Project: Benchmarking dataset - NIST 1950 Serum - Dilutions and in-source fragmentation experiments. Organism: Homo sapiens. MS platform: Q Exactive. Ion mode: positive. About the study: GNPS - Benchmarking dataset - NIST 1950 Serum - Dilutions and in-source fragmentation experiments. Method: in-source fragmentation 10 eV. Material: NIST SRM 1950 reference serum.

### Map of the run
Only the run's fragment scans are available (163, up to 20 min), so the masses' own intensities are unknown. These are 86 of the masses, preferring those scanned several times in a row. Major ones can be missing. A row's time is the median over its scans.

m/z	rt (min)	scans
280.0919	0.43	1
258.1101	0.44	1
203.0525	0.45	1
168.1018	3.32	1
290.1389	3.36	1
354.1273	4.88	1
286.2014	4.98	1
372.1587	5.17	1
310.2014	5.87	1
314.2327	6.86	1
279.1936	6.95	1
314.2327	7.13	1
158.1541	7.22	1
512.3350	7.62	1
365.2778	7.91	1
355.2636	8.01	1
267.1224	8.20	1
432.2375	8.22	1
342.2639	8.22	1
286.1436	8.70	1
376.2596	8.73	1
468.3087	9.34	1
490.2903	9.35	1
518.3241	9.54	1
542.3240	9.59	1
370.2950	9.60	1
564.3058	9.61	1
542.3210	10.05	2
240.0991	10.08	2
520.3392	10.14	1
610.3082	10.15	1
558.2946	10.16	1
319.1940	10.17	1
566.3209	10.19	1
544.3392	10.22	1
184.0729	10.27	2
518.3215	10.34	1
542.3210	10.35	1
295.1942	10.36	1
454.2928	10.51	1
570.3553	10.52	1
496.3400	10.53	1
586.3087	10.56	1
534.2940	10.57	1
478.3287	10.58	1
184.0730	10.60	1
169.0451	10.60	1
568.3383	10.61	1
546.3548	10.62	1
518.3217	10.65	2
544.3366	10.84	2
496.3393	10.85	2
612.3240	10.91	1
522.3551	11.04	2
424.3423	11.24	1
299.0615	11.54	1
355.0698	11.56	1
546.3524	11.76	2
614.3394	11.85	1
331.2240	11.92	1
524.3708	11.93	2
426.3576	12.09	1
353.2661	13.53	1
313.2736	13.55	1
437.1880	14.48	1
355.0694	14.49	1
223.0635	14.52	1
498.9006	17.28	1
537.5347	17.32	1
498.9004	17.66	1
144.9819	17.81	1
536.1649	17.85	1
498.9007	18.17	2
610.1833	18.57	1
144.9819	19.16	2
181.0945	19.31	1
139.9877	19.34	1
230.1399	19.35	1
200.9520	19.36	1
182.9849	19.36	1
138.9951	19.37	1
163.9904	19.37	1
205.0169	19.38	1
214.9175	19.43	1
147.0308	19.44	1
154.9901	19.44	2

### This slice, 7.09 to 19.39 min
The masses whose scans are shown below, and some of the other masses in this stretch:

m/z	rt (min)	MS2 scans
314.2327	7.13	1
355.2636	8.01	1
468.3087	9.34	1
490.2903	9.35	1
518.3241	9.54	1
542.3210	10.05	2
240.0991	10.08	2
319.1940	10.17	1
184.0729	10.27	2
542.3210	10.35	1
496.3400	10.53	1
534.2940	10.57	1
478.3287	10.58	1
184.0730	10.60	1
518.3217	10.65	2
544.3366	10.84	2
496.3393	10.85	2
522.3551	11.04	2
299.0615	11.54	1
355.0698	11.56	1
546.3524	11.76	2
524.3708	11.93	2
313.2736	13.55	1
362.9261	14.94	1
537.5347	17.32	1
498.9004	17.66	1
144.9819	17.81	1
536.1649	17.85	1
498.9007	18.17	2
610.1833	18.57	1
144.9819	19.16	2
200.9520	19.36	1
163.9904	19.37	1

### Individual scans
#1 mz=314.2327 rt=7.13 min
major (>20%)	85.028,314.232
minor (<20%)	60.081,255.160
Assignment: [M+H]+ of CAR 10:1, C17H31NO4 (rule-based lipid annotation). Double-bond position and branching are not determined.
Peak formulas, by exact mass:
  60.081 C3H10N+
  85.028 C4H5O2+
  255.160 C14H23O4+ (loss of C3H9N)
  314.232 C17H32NO4+ (precursor)

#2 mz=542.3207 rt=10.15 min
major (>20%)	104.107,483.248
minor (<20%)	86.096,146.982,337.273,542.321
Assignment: Ion C26H50NNaO7P+, likely [M+Na]+ of C26H50NO7P; structure open. Confidence 0.99.
Peak formulas, by exact mass:
  86.096 C5H12N+
  104.107 C5H14NO+
  146.982 C2H5NaO4P+
  337.273 C21H37O3+
  483.248 C23H41NaO7P+ (loss of C3H9N)
  542.321 C26H50NNaO7P+ (precursor)

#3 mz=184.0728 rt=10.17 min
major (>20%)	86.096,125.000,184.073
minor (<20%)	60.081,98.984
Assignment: Composition C5H15NO4P+; not identified further. Confidence 1.00.
Peak formulas, by exact mass:
  60.081 C3H10N+
  86.096 C5H12N+ (loss of H3PO4)
  98.984 H4O4P+ (loss of C5H11N)
  125.000 C2H6O4P+ (loss of C3H9N)
  184.073 C5H15NO4P+ (precursor)

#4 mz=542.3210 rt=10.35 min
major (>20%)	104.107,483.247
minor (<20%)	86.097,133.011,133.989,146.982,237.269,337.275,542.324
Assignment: Ion C26H50NNaO7P+, likely [M+Na]+ of C26H50NO7P; structure open. Confidence 0.99. Likely class: Glycerophospholipids.
Peak formulas, by exact mass:
  86.097 C5H12N+
  104.107 C5H14NO+
  146.982 C2H5NaO4P+
  337.275 C21H37O3+
  483.247 C23H41NaO7P+ (loss of C3H9N)
  542.324 C26H50NNaO7P+ (precursor)

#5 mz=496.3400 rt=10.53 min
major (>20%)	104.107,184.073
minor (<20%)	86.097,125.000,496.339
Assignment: Level 3: LPC 16:0 | C24H50NO7P | [M+H]+.
Peak formulas, by exact mass:
  86.097 C5H12N+
  104.107 C5H14NO+
  125.000 C2H6O4P+
  184.073 C5H15NO4P+
  496.339 C24H51NO7P+ (precursor)

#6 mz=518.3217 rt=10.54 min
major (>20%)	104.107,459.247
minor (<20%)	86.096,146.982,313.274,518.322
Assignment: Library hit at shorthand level: LPC 16:0 | C24H50NO7P | [M+Na]+.
Peak formulas, by exact mass:
  86.096 C5H12N+
  104.107 C5H14NO+
  146.982 C2H5NaO4P+
  313.274 C19H37O3+
  459.247 C21H41NaO7P+ (loss of C3H9N)
  518.322 C24H50NNaO7P+ (precursor)

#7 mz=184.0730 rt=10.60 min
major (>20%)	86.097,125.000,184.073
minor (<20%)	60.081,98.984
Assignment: Composition C5H15NO4P+; not identified further. May be an in-source fragment. Confidence 1.00.
Peak formulas, by exact mass:
  60.081 C3H10N+
  86.097 C5H12N+ (loss of H3PO4)
  98.984 H4O4P+ (loss of C5H11N)
  125.000 C2H6O4P+ (loss of C3H9N)
  184.073 C5H15NO4P+ (precursor)

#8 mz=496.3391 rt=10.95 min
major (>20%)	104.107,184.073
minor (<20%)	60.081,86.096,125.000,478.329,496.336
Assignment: LPC 16:0, C24H50NO7P, [M+H]+; lysophosphatidylcholine by its class-specific fragments.
Peak formulas, by exact mass:
  60.081 C3H10N+
  86.096 C5H12N+
  104.107 C5H14NO+
  125.000 C2H6O4P+
  184.073 C5H15NO4P+
  478.329 C24H49NO6P+ (loss of H2O)
  496.336 C24H51NO7P+ (precursor)

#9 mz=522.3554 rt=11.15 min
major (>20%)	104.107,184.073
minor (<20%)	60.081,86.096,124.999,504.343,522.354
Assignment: LPC 18:1, C26H52NO7P, [M+H]+; lysophosphatidylcholine by its class-specific fragments.
Peak formulas, by exact mass:
  60.081 C3H10N+
  86.096 C5H12N+
  104.107 C5H14NO+
  124.999 C2H6O4P+
  184.073 C5H15NO4P+
  504.343 C26H51NO6P+ (loss of H2O)
  522.354 C26H53NO7P+ (precursor)

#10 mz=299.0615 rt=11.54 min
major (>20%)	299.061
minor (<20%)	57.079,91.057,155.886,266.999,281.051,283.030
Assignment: Reads as metal adduct ion. Confidence 0.75.

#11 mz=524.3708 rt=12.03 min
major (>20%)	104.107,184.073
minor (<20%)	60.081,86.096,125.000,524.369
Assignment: Lipid: LPC 18:0 (C26H54NO7P, [M+H]+).
Peak formulas, by exact mass:
  60.081 C3H10N+
  86.096 C5H12N+
  104.107 C5H14NO+
  125.000 C2H6O4P+
  184.073 C5H15NO4P+
  524.369 C26H55NO7P+ (precursor)

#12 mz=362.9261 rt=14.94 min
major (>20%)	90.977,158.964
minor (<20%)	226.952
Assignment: Reads as salt cluster ion. Confidence 0.94.

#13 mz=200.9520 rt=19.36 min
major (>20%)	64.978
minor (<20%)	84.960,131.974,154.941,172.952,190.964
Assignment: Reads as inorganic or metal-containing ion. Confidence 0.80.

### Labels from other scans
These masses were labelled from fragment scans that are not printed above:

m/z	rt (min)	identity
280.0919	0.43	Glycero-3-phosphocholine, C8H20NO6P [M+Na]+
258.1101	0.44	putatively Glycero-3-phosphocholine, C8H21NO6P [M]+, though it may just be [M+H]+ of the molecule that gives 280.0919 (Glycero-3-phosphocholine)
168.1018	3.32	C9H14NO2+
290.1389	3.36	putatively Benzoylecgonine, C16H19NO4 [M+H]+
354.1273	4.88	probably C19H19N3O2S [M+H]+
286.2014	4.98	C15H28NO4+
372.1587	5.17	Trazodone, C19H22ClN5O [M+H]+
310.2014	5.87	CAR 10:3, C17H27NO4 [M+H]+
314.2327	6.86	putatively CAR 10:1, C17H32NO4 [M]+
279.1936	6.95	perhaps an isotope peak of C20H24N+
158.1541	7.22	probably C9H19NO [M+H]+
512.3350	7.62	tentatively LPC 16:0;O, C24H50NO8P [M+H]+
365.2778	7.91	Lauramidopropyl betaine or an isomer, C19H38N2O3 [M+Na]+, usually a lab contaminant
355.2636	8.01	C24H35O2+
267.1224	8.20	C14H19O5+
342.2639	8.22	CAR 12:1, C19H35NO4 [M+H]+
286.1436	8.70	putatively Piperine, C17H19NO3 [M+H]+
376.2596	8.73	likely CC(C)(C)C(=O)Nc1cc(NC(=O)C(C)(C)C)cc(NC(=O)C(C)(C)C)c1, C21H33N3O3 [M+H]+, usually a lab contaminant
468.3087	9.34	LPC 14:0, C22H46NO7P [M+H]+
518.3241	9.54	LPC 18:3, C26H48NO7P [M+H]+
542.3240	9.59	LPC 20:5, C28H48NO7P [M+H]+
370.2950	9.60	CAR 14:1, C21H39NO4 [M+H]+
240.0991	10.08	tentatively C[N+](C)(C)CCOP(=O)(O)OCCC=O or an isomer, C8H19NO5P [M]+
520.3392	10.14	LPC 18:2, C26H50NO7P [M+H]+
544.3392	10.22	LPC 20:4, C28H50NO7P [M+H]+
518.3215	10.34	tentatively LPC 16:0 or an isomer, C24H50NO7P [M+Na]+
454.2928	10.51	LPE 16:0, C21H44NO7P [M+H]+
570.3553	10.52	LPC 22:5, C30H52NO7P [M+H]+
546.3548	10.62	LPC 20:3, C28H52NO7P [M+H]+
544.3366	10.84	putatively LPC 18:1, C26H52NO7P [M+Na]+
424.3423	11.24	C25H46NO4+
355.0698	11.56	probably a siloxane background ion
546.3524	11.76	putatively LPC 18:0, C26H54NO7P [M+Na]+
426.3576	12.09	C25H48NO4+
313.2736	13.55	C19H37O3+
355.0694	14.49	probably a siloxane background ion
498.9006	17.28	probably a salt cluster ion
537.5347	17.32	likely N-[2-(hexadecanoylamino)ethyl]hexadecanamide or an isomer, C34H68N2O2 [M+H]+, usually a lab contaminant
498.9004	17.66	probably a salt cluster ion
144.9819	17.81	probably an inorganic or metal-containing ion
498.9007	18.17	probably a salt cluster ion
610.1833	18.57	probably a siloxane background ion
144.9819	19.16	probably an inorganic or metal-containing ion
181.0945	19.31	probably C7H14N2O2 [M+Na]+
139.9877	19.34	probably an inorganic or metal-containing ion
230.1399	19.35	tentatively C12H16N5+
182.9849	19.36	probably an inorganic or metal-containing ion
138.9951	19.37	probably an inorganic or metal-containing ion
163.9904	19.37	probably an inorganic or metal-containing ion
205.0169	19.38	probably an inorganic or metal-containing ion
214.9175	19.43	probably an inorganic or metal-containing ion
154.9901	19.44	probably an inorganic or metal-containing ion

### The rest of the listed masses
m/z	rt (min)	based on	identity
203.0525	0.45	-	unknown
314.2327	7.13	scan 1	CAR 10:1, C17H31NO4 [M+H]+
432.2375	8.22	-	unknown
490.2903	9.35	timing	probably [M+Na]+ of the molecule that gives 468.3087 (LPC 14:0)
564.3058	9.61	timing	probably [M+Na]+ of the molecule that gives 542.3240 (LPC 20:5)
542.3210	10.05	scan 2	probably C26H50NO7P [M+Na]+
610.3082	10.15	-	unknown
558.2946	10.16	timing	probably [M+K]+ of the molecule that gives 520.3392 (LPC 18:2)
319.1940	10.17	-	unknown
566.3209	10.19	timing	probably [M+Na]+ of the molecule that gives 544.3392 (LPC 20:4)
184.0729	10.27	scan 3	C5H15NO4P+
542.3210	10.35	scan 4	probably C26H50NO7P [M+Na]+
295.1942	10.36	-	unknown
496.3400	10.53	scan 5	LPC 16:0, C24H50NO7P [M+H]+
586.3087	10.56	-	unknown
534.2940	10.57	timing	probably [M+K]+ of the molecule that gives 496.3400 (LPC 16:0)
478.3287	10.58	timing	probably [M+H-H2O]+ of the molecule that gives 496.3400 (LPC 16:0)
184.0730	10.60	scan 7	C5H15NO4P+
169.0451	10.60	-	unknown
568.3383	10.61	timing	probably [M+Na]+ of the molecule that gives 546.3548 (LPC 20:3)
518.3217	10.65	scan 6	putatively LPC 16:0, C24H50NO7P [M+Na]+
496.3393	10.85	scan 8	LPC 16:0, C24H50NO7P [M+H]+
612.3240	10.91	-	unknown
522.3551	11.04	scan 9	LPC 18:1, C26H52NO7P [M+H]+
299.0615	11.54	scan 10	probably a metal adduct ion
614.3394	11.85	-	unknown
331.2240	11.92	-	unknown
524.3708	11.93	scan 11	LPC 18:0, C26H54NO7P [M+H]+
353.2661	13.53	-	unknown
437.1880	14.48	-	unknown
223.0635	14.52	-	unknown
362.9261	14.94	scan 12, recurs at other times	probably a salt cluster ion (perhaps background, or a peak's tail)
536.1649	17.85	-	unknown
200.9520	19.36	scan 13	probably an inorganic or metal-containing ion
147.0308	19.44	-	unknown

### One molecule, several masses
- At 9.34 min, 2 masses probably come from one molecule, LPC 14:0 (C22H46NO7P): 468.3087 [M+H]+ and 490.2903 [M+Na]+.
- At 9.59 min, 2 masses probably come from one molecule, LPC 20:5 (C28H48NO7P): 542.3240 [M+H]+ and 564.3058 [M+Na]+.
- At 10.14 min, 2 masses probably come from one molecule, LPC 18:2 (C26H50NO7P): 520.3392 [M+H]+ and 558.2946 [M+K]+.
- At 10.22 min, 2 masses probably come from one molecule, LPC 20:4 (C28H50NO7P): 544.3392 [M+H]+ and 566.3209 [M+Na]+.
- At 10.53 min, 3 masses probably come from one molecule, LPC 16:0 (C24H50NO7P): 496.3400 [M+H]+, 534.2940 [M+K]+ and 478.3287 [M+H-H2O]+.
- At 10.62 min, 2 masses probably come from one molecule, LPC 20:3 (C28H52NO7P): 546.3548 [M+H]+ and 568.3383 [M+Na]+.